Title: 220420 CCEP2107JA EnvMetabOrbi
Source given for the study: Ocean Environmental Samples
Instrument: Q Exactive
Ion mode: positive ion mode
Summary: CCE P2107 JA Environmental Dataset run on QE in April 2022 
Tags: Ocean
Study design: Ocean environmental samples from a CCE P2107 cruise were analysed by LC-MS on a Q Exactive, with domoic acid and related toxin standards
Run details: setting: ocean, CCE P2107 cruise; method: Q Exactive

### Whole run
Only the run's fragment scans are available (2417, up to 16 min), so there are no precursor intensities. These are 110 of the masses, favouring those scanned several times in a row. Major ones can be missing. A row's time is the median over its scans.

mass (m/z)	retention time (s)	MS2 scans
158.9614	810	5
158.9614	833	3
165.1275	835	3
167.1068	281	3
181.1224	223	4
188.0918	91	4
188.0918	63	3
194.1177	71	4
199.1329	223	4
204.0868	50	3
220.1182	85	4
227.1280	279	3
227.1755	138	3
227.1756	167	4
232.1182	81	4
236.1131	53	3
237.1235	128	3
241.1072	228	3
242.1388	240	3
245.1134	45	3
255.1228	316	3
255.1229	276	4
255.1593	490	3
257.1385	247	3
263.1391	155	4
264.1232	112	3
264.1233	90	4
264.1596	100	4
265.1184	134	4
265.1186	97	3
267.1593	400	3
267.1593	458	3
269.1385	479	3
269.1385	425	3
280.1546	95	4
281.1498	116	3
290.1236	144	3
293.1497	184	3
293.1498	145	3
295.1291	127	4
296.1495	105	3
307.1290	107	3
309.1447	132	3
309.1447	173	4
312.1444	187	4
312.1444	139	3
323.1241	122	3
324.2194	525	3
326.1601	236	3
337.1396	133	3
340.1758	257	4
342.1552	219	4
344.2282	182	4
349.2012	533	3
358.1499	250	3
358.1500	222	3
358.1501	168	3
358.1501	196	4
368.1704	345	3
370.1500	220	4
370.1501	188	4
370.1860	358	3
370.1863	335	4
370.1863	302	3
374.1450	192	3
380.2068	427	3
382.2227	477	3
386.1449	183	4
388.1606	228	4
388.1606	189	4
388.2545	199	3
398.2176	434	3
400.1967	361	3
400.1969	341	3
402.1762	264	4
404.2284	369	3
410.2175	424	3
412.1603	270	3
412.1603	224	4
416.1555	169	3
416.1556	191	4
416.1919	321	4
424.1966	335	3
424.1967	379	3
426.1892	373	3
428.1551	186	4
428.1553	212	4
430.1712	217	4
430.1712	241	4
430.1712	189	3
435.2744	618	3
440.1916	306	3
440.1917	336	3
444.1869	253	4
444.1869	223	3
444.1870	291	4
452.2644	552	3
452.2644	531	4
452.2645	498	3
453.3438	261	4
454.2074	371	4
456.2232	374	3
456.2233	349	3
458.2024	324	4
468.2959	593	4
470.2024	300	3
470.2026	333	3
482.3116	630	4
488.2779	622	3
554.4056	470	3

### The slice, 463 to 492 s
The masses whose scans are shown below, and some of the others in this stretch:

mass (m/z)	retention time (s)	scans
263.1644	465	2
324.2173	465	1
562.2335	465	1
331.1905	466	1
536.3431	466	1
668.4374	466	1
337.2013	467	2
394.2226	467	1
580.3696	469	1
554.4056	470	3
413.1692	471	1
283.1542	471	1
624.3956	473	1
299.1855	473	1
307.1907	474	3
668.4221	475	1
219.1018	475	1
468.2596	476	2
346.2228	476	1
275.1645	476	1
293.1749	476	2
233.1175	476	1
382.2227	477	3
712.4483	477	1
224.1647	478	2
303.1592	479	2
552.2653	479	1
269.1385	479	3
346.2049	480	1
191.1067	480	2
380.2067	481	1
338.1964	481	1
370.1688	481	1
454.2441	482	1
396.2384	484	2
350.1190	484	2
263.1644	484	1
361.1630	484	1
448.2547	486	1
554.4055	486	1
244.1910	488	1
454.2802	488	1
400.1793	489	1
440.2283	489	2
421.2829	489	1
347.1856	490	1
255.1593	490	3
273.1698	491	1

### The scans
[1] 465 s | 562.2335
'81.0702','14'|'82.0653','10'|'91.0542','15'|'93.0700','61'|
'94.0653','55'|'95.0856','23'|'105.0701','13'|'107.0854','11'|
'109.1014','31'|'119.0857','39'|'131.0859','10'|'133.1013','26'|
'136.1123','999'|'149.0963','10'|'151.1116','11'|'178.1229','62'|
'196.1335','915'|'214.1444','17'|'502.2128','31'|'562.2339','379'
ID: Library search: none. Candidate ion formulas, none certain: C21H40NO16+, score 0.50; C34H32N3O5+, score 0.11. Small ions: 136.1123 C9H14N+, 94.0653 C6H8N+, 93.0700 C7H9+.

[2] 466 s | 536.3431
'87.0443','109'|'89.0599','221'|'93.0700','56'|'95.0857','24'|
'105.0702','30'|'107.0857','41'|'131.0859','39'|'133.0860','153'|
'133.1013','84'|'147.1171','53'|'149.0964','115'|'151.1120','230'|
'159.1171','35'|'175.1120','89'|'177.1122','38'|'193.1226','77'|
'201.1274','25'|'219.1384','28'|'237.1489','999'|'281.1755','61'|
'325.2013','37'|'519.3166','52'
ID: Likely formula C26H46O10 ([M+NH4]+, ion C26H50NO10+).
Peaks: 87.0443 C4H7O2+; 89.0599 C4H9O2+; 93.0700 C7H9+; 107.0857 C8H11+; 147.1171 C11H15+; 151.1120 C10H15O+; 175.1120 C12H15O+; 193.1226 C12H17O2+; 237.1489 C14H21O3+; 281.1755 C16H25O4+; 519.3166 C26H47O10+
Ranked candidates for C26H46O10 [M+NH4]+: CCC=CCC1C(=O)CCC1CC(=O)OCCOCCOCCOCCOCCOCCOCCO (in silico) 16%; something else 84%

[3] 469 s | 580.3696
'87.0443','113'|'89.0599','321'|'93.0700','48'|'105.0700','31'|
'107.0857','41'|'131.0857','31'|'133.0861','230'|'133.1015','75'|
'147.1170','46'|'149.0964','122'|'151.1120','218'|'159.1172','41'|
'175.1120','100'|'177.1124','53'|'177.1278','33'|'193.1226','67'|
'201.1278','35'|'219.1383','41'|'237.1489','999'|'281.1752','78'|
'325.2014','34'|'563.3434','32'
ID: Likely formula C28H50O11 ([M+NH4]+, ion C28H54NO11+).
Peaks: 87.0443 C4H7O2+; 89.0599 C4H9O2+; 93.0700 C7H9+; 107.0857 C8H11+; 147.1170 C11H15+; 151.1120 C10H15O+; 159.1172 C12H15+; 175.1120 C12H15O+; 177.1124 C8H17O4+; 193.1226 C12H17O2+; 219.1383 C14H19O2+; 237.1489 C14H21O3+; 281.1752 C16H25O4+
Ranked candidates for C28H50O11 [M+NH4]+: CCC=CCC1C(=O)CCC1CC(=O)OCCOCCOCCOCCOCCOCCOCCOCCO (in silico) 10%; something else 90%

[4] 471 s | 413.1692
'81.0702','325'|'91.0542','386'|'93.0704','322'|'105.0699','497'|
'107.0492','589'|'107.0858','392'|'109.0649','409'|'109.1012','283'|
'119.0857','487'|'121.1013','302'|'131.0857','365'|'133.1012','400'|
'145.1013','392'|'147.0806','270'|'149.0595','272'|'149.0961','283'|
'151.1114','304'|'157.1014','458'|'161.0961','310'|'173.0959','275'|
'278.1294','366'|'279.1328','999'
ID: Tentative composition C25H22N3O3+. The selected precursor is its M+1 isotope peak.

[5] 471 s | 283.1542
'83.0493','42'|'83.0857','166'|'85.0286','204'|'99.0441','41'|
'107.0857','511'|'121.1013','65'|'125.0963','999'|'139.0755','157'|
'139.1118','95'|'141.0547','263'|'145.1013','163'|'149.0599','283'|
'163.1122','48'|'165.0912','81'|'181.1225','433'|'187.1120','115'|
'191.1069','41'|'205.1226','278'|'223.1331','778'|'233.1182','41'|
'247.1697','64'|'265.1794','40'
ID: Likely formula C15H22O5 ([M+H]+, ion C15H23O5+).
Peaks: 83.0493 C5H7O+; 83.0857 C6H11+; 85.0286 C4H5O2+; 99.0441 C5H7O2+; 107.0857 C8H11+; 125.0963 C8H13O+; 139.0755 C8H11O2+; 139.1118 C9H15O+; 141.0547 C7H9O3+; 149.0599 C9H9O2+; 163.1122 C11H15O+; 165.0912 C10H13O2+; 181.1225 C11H17O2+; 187.1120 C13H15O+; 191.1069 C12H15O2+; 205.1226 C13H17O2+; 223.1331 C13H19O3+; 233.1182 C14H17O3+

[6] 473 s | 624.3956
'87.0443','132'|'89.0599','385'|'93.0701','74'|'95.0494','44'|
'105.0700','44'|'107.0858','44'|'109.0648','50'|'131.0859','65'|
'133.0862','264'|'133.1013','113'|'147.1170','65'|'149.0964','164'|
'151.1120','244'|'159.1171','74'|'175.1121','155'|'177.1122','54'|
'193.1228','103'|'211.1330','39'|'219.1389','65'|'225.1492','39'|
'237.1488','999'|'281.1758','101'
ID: Likely formula C30H54O12 ([M+NH4]+, ion C30H58NO12+).
Peaks: 87.0443 C4H7O2+; 89.0599 C4H9O2+; 93.0701 C7H9+; 95.0494 C6H7O+; 105.0700 C8H9+; 107.0858 C8H11+; 109.0648 C7H9O+; 147.1170 C11H15+; 151.1120 C10H15O+; 159.1171 C12H15+; 175.1121 C12H15O+; 177.1122 C8H17O4+; 193.1228 C12H17O2+; 219.1389 C14H19O2+; 237.1488 C14H21O3+; 281.1758 C16H25O4+

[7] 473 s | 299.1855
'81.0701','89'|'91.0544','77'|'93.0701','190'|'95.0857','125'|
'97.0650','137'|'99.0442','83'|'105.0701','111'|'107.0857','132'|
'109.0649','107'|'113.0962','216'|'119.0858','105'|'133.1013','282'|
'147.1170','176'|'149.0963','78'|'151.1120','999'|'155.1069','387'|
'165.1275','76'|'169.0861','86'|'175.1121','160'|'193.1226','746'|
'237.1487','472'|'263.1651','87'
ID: Composition C16H27O5+; not identified further.
Peaks: 81.0701 C6H9+; 91.0544 C7H7+; 93.0701 C7H9+; 95.0857 C7H11+; 97.0650 C6H9O+; 99.0442 C5H7O2+; 105.0701 C8H9+; 107.0857 C8H11+; 109.0649 C7H9O+; 113.0962 C7H13O+; 119.0858 C9H11+; 147.1170 C11H15+; 151.1120 C10H15O+; 155.1069 C9H15O2+; 165.1275 C11H17O+; 169.0861 C9H13O3+; 193.1226 C12H17O2+; 237.1487 C14H21O3+; 263.1651 C16H23O3+

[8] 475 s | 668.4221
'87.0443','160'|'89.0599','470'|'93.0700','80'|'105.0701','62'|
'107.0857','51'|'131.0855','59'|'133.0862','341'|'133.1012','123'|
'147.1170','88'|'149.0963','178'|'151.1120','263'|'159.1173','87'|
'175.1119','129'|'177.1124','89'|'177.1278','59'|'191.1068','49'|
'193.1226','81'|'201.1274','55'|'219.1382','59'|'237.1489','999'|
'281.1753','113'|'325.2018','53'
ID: Likely formula C32H58O13 ([M+NH4]+, ion C32H62NO13+).
Peaks: 87.0443 C4H7O2+; 89.0599 C4H9O2+; 93.0700 C7H9+; 105.0701 C8H9+; 107.0857 C8H11+; 147.1170 C11H15+; 151.1120 C10H15O+; 159.1173 C12H15+; 175.1119 C12H15O+; 177.1124 C8H17O4+; 177.1278 C12H17O+; 191.1068 C12H15O2+; 193.1226 C12H17O2+; 201.1274 C14H17O+; 219.1382 C14H19O2+; 237.1489 C14H21O3+; 281.1753 C16H25O4+; 325.2018 C18H29O5+

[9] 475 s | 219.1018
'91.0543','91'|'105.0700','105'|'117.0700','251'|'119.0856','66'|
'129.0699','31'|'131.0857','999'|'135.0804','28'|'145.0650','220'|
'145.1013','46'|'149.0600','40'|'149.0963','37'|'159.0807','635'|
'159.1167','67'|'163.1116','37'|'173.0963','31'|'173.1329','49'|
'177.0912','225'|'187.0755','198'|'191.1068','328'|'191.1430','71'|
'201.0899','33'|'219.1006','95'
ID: Composition C13H15O3+; not identified further.
Peaks: 91.0543 C7H7+; 105.0700 C8H9+; 117.0700 C9H9+; 119.0856 C9H11+; 145.0650 C10H9O+; 149.0600 C9H9O2+; 159.0807 C11H11O+; 177.0912 C11H13O2+; 187.0755 C12H11O2+; 191.1068 C12H15O2+; 219.1006 precursor

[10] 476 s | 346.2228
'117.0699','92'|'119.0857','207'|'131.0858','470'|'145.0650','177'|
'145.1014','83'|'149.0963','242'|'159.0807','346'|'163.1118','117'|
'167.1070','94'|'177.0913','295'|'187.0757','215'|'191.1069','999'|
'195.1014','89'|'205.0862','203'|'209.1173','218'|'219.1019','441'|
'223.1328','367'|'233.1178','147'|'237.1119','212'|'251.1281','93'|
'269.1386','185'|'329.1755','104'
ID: Probably not a sample metabolite as such: calcium adduct ion, CaC12H35N4O3Na+.

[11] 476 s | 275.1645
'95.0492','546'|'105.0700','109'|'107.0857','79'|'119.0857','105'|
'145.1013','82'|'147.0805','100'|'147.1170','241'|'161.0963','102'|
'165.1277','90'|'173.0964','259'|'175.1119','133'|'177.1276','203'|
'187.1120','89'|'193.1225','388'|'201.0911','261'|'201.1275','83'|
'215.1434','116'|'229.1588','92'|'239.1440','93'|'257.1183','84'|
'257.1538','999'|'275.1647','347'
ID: Composition C17H23O3+; not identified further.
Peaks: 95.0492 C6H7O+; 105.0700 C8H9+; 107.0857 C8H11+; 119.0857 C9H11+; 147.0805 C10H11O+; 147.1170 C11H15+; 161.0963 C11H13O+; 165.1277 C11H17O+; 173.0964 C12H13O+; 175.1119 C12H15O+; 177.1276 C12H17O+; 187.1120 C13H15O+; 193.1225 C12H17O2+; 201.0911 C13H13O2+; 201.1275 C14H17O+; 215.1434 C15H19O+; 229.1588 C16H21O+; 239.1440 C17H19O+; 257.1538 C17H21O2+; 275.1647 precursor

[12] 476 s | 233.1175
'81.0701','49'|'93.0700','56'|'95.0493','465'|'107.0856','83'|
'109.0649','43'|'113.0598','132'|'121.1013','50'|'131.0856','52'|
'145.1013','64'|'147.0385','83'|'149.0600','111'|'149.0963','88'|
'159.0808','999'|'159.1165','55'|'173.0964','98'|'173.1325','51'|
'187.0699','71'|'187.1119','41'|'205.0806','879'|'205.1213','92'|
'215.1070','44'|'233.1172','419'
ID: Composition C14H17O3+; not identified further.
Peaks: 81.0701 C6H9+; 93.0700 C7H9+; 95.0493 C6H7O+; 107.0856 C8H11+; 109.0649 C7H9O+; 113.0598 C6H9O2+; 149.0600 C9H9O2+; 159.0808 C11H11O+; 159.1165 C12H15+; 173.0964 C12H13O+; 187.1119 C13H15O+; 215.1070 C14H15O2+; 233.1172 precursor

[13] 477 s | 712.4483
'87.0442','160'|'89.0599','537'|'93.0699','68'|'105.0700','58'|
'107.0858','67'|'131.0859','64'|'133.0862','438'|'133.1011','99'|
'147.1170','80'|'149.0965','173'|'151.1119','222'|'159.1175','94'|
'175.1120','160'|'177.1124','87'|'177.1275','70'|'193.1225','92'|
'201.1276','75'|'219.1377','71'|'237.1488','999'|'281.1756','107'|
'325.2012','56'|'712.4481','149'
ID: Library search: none. Candidate ion formulas, none certain: C34H66NO14+, score 0.78. If right, neutral C34H62O14, [M+NH4]+. Assuming C34H66NO14+: fragments: 325.2012 C18H29O5+, 281.1756 C16H25O4+, 237.1488 C14H21O3+, 219.1377 C14H19O2+, 201.1276 C14H17O+, 193.1225 C12H17O2+, 177.1275 C12H17O+, 177.1124 C8H17O4+, 175.1120 C12H15O+, 159.1175 C12H15+, 151.1119 C10H15O+, 147.1170 C11H15+, 107.0858 C8H11+, 105.0700 C8H9+, 93.0699 C7H9+, 89.0599 C4H9O2+, 87.0442 C4H7O2+.

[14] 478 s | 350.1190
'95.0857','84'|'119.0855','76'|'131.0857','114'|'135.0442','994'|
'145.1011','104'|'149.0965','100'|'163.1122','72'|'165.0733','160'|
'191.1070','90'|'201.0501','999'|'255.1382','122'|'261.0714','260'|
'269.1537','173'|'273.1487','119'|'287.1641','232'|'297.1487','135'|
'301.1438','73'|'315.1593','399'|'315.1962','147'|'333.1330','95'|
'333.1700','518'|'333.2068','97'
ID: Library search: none. No formula scored well. Small ions: 163.1122 C11H15O+, 119.0855 C9H11+, 95.0857 C7H11+.

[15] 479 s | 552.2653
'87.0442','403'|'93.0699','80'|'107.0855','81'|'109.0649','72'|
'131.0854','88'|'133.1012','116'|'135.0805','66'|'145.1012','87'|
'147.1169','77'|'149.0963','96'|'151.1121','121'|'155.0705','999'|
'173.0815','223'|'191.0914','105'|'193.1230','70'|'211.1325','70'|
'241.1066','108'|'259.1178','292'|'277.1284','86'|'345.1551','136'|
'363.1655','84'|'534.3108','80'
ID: Likely formula C24H38O13 ([M+NH4]+, ion C24H42NO13+). Likely class: Carboxylic acids and derivatives.
Peaks: 87.0442 C4H7O2+; 93.0699 C7H9+; 107.0855 C8H11+; 109.0649 C7H9O+; 135.0805 C9H11O+; 147.1169 C11H15+; 151.1121 C10H15O+; 155.0705 C8H11O3+; 173.0815 C8H13O4+; 191.0914 C8H15O5+; 193.1230 C12H17O2+; 211.1325 C12H19O3+; 241.1066 C12H17O5+; 259.1178 C12H19O6+; 277.1284 C12H21O7+; 345.1551 C16H25O8+; 363.1655 C16H27O9+
Ranked candidates for C24H38O13 [M+NH4]+: CC(O)CC(=O)OC(C)CC(=O)OC(C)CC(=O)OC(C)CC(=O)OC(C)CC(=O)OC(C)CC(=O)O 50%; something else 50%

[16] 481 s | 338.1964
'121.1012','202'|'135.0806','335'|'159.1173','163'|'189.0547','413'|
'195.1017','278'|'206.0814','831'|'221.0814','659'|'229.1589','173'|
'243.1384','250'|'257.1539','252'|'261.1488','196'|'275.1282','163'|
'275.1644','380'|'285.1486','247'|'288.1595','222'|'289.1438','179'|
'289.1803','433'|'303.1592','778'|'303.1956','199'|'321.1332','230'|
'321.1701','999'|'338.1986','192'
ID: Composition C18H28NO5+; not identified further.
Peaks: 135.0806 C9H11O+; 159.1173 C12H15+; 195.1017 C11H15O3+; 206.0814 C11H12NO3+; 221.0814 C12H13O4+; 229.1589 C16H21O+; 243.1384 C16H19O2+; 257.1539 C17H21O2+; 261.1488 C16H21O3+; 275.1282 C16H19O4+; 275.1644 C17H23O3+; 285.1486 C18H21O3+; 288.1595 C17H22NO3+; 289.1438 C17H21O4+; 303.1592 C18H23O4+; 321.1701 C18H25O5+; 338.1986 precursor

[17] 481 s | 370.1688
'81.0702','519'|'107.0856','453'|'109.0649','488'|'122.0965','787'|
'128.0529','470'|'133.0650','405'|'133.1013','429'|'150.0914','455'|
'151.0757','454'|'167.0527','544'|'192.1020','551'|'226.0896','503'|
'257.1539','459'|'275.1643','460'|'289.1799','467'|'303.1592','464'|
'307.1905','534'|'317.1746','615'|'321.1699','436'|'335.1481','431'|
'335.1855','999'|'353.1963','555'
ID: Likely formula C18H27NO5S ([M+H]+, ion C18H28NO5S+).
Peaks: 81.0702 C6H9+; 107.0856 C8H11+; 109.0649 C7H9O+; 122.0965 C8H12N+; 128.0529 C6H10NS+; 133.0650 C9H9O+; 150.0914 C9H12NO+; 151.0757 C9H11O2+; 167.0527 C9H11OS+; 192.1020 C11H14NO2+; 226.0896 C11H16NO2S+; 257.1539 C17H21O2+; 275.1643 C17H23O3+; 289.1799 C18H25O3+; 303.1592 C18H23O4+; 307.1905 C18H27O4+; 321.1699 C18H25O5+

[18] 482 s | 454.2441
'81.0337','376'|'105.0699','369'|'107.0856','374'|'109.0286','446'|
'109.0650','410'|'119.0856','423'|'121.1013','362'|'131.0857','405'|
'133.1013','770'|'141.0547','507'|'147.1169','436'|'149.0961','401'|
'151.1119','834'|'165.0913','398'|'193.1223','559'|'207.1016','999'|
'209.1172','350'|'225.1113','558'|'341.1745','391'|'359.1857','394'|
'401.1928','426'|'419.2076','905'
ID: Likely formula C23H32O8 ([M+NH4]+, ion C23H36NO8+).
Peaks: 81.0337 C5H5O+; 105.0699 C8H9+; 107.0856 C8H11+; 109.0286 C6H5O2+; 109.0650 C7H9O+; 119.0856 C9H11+; 141.0547 C7H9O3+; 147.1169 C11H15+; 151.1119 C10H15O+; 165.0913 C10H13O2+; 193.1223 C12H17O2+; 207.1016 C12H15O3+; 209.1172 C12H17O3+; 341.1745 C21H25O4+; 359.1857 C21H27O5+; 419.2076 C23H31O7+

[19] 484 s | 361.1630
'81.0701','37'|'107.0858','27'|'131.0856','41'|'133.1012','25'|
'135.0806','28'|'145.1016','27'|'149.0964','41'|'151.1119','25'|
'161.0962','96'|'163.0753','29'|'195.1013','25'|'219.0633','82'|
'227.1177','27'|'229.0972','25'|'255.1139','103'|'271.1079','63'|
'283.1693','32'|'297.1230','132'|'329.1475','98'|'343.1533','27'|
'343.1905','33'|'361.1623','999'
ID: Tentative composition C18H26NaO6+. Another ion of the same compound would help confirm this.
Peaks: 81.0701 C6H9+; 107.0858 C8H11+; 135.0806 C9H11O+; 151.1119 C10H15O+; 161.0962 C11H13O+; 163.0753 C10H11O2+; 195.1013 C11H15O3+; 219.0633 C10H12NaO4+; 361.1623 precursor

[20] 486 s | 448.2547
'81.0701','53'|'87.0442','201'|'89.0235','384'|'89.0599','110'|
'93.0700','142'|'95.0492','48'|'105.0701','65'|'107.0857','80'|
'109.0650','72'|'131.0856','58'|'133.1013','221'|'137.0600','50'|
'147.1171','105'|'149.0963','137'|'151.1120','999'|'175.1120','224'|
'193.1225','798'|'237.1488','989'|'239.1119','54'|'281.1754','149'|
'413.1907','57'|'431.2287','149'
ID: Tentative composition C21H38NO9+.
Peaks: 81.0701 C6H9+; 87.0442 C4H7O2+; 89.0235 C3H5O3+; 89.0599 C4H9O2+; 93.0700 C7H9+; 95.0492 C6H7O+; 105.0701 C8H9+; 107.0857 C8H11+; 109.0650 C7H9O+; 137.0600 C8H9O2+; 147.1171 C11H15+; 151.1120 C10H15O+; 175.1120 C12H15O+; 193.1225 C12H17O2+; 237.1488 C14H21O3+; 239.1119 C9H19O7+; 281.1754 C16H25O4+; 431.2287 C21H35O9+

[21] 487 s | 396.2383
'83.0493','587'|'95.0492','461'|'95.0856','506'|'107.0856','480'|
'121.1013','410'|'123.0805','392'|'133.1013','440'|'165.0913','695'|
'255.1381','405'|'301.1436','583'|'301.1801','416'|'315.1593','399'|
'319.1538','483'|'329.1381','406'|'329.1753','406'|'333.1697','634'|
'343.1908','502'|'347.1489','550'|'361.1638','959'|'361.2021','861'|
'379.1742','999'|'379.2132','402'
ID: Likely formula C21H30O6 ([M+NH4]+, ion C21H34NO6+).
Peaks: 83.0493 C5H7O+; 95.0492 C6H7O+; 95.0856 C7H11+; 107.0856 C8H11+; 123.0805 C8H11O+; 165.0913 C10H13O2+; 301.1436 C18H21O4+; 301.1801 C19H25O3+; 315.1593 C19H23O4+; 319.1538 C18H23O5+; 329.1753 C20H25O4+; 333.1697 C19H25O5+; 343.1908 C21H27O4+; 361.2021 C21H29O5+

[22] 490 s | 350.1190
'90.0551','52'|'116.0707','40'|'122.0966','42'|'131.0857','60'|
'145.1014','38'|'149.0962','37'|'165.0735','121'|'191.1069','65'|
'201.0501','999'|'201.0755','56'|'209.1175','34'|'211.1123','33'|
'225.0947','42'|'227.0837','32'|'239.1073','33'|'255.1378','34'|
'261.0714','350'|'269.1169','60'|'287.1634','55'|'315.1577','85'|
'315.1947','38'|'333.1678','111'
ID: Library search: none. No formula scored well. Small ions: 90.0551 C3H8NO2+.

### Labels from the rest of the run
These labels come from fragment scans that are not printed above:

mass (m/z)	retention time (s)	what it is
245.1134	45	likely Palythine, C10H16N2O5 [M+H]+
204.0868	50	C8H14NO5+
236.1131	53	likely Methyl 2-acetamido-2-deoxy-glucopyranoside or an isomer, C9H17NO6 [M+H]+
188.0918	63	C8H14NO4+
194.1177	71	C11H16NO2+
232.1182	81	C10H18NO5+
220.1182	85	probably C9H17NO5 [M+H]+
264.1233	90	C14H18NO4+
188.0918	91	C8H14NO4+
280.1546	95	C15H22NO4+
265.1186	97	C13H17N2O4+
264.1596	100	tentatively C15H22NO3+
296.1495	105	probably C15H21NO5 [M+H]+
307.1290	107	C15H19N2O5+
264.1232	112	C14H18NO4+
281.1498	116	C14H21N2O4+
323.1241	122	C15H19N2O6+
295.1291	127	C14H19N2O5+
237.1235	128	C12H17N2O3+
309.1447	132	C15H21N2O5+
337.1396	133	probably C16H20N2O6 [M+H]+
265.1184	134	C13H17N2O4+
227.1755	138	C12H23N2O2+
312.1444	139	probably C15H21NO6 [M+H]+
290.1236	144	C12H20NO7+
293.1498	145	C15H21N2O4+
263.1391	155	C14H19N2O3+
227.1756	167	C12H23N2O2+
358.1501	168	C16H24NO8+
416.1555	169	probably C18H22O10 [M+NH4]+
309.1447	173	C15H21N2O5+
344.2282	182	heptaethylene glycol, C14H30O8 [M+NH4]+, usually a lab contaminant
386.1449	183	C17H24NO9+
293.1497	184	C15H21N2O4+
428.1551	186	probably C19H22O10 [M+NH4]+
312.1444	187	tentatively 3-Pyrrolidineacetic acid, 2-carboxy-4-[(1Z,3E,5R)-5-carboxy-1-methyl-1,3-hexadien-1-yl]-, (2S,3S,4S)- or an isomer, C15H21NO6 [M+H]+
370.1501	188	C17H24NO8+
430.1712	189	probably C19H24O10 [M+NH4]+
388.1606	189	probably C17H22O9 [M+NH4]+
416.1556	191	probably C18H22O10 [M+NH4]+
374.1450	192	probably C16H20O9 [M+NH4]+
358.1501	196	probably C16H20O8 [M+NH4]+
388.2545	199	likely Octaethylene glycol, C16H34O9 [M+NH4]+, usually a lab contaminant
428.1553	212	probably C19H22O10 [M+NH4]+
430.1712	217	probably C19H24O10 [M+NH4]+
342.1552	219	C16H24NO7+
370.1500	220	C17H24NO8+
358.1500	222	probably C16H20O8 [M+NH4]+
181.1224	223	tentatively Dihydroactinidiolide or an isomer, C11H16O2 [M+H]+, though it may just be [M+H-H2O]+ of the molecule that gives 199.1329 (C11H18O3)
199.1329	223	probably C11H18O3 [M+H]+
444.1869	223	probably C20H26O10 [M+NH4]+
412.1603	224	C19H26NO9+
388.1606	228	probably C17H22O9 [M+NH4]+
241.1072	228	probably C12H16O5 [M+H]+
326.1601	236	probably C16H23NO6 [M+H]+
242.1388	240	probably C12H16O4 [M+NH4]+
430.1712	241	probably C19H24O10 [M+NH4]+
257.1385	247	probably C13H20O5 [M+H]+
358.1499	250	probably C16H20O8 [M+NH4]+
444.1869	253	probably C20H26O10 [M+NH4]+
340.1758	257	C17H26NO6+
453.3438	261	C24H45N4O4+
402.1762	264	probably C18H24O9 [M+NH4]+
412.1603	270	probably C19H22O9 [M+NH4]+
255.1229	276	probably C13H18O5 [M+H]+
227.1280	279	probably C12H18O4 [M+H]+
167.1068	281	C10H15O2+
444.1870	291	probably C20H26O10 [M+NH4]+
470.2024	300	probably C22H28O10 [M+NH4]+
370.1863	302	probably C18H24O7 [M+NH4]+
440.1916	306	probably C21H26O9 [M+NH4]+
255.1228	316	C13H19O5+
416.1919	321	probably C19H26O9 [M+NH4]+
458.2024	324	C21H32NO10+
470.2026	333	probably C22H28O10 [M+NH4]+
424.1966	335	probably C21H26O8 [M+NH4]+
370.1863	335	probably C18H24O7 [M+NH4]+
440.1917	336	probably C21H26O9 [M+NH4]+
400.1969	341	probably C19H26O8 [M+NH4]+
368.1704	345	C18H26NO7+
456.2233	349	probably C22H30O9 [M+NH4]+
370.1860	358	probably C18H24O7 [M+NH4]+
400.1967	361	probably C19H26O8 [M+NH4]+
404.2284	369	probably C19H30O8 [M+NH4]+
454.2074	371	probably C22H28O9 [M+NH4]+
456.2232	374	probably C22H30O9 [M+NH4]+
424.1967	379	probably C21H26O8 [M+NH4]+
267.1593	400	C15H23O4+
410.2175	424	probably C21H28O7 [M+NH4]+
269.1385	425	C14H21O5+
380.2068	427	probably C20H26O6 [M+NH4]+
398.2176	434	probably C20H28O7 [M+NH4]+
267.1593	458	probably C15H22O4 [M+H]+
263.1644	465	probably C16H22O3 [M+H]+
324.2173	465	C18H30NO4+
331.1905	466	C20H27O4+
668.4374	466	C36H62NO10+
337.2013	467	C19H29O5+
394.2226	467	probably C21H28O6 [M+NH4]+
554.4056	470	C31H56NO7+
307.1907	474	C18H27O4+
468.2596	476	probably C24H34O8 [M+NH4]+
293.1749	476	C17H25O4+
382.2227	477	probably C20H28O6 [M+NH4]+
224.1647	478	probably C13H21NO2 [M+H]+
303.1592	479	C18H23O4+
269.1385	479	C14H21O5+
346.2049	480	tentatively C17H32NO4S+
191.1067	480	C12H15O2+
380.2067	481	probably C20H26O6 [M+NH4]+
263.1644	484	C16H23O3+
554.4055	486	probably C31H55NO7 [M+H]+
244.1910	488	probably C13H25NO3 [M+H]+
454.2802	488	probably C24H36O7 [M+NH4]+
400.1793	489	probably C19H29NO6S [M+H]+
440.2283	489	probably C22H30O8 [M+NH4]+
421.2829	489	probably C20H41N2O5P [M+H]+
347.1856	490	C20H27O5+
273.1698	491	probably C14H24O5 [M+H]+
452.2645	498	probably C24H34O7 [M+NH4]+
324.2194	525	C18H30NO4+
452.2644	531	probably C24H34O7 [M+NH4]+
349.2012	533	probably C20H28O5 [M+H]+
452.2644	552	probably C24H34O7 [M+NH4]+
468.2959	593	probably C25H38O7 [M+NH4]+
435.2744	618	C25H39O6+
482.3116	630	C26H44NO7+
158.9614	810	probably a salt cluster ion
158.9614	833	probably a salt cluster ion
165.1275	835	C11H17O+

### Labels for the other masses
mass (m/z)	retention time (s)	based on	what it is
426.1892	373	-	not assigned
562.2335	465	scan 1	not assigned
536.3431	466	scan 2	probably C26H46O10 [M+NH4]+, in a PEG-type series, so probably a contaminant
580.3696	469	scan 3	probably C28H50O11 [M+NH4]+, in a PEG-type series, so probably a contaminant
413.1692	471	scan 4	perhaps an isotope peak of C25H22N3O3+
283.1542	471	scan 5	probably C15H22O5 [M+H]+
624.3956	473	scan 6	probably C30H54O12 [M+NH4]+, in a PEG-type series, so probably a contaminant
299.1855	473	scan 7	C16H27O5+
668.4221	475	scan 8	probably C32H58O13 [M+NH4]+, in a PEG-type series, so probably a contaminant
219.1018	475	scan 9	C13H15O3+
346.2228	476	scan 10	probably a calcium adduct ion
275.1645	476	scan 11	C17H23O3+
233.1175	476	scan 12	C14H17O3+
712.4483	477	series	probably an ethoxylated polymer, in a series with steps of C2H4O
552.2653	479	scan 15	probably C24H38O13 [M+NH4]+
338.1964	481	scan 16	C18H28NO5+
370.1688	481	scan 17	probably C18H27NO5S [M+H]+
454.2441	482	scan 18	probably C23H32O8 [M+NH4]+
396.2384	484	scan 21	probably C21H30O6 [M+NH4]+
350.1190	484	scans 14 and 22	not assigned
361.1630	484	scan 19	tentatively C18H26NaO6+
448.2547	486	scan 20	tentatively C21H38NO9+
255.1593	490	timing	probably [M+H-H2O]+ of the molecule that gives 273.1698 (C14H24O5)
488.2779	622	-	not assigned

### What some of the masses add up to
- At 491 s, 2 masses probably come from one molecule, C14H24O5: 273.1698 [M+H]+ and 255.1593 [M+H-H2O]+.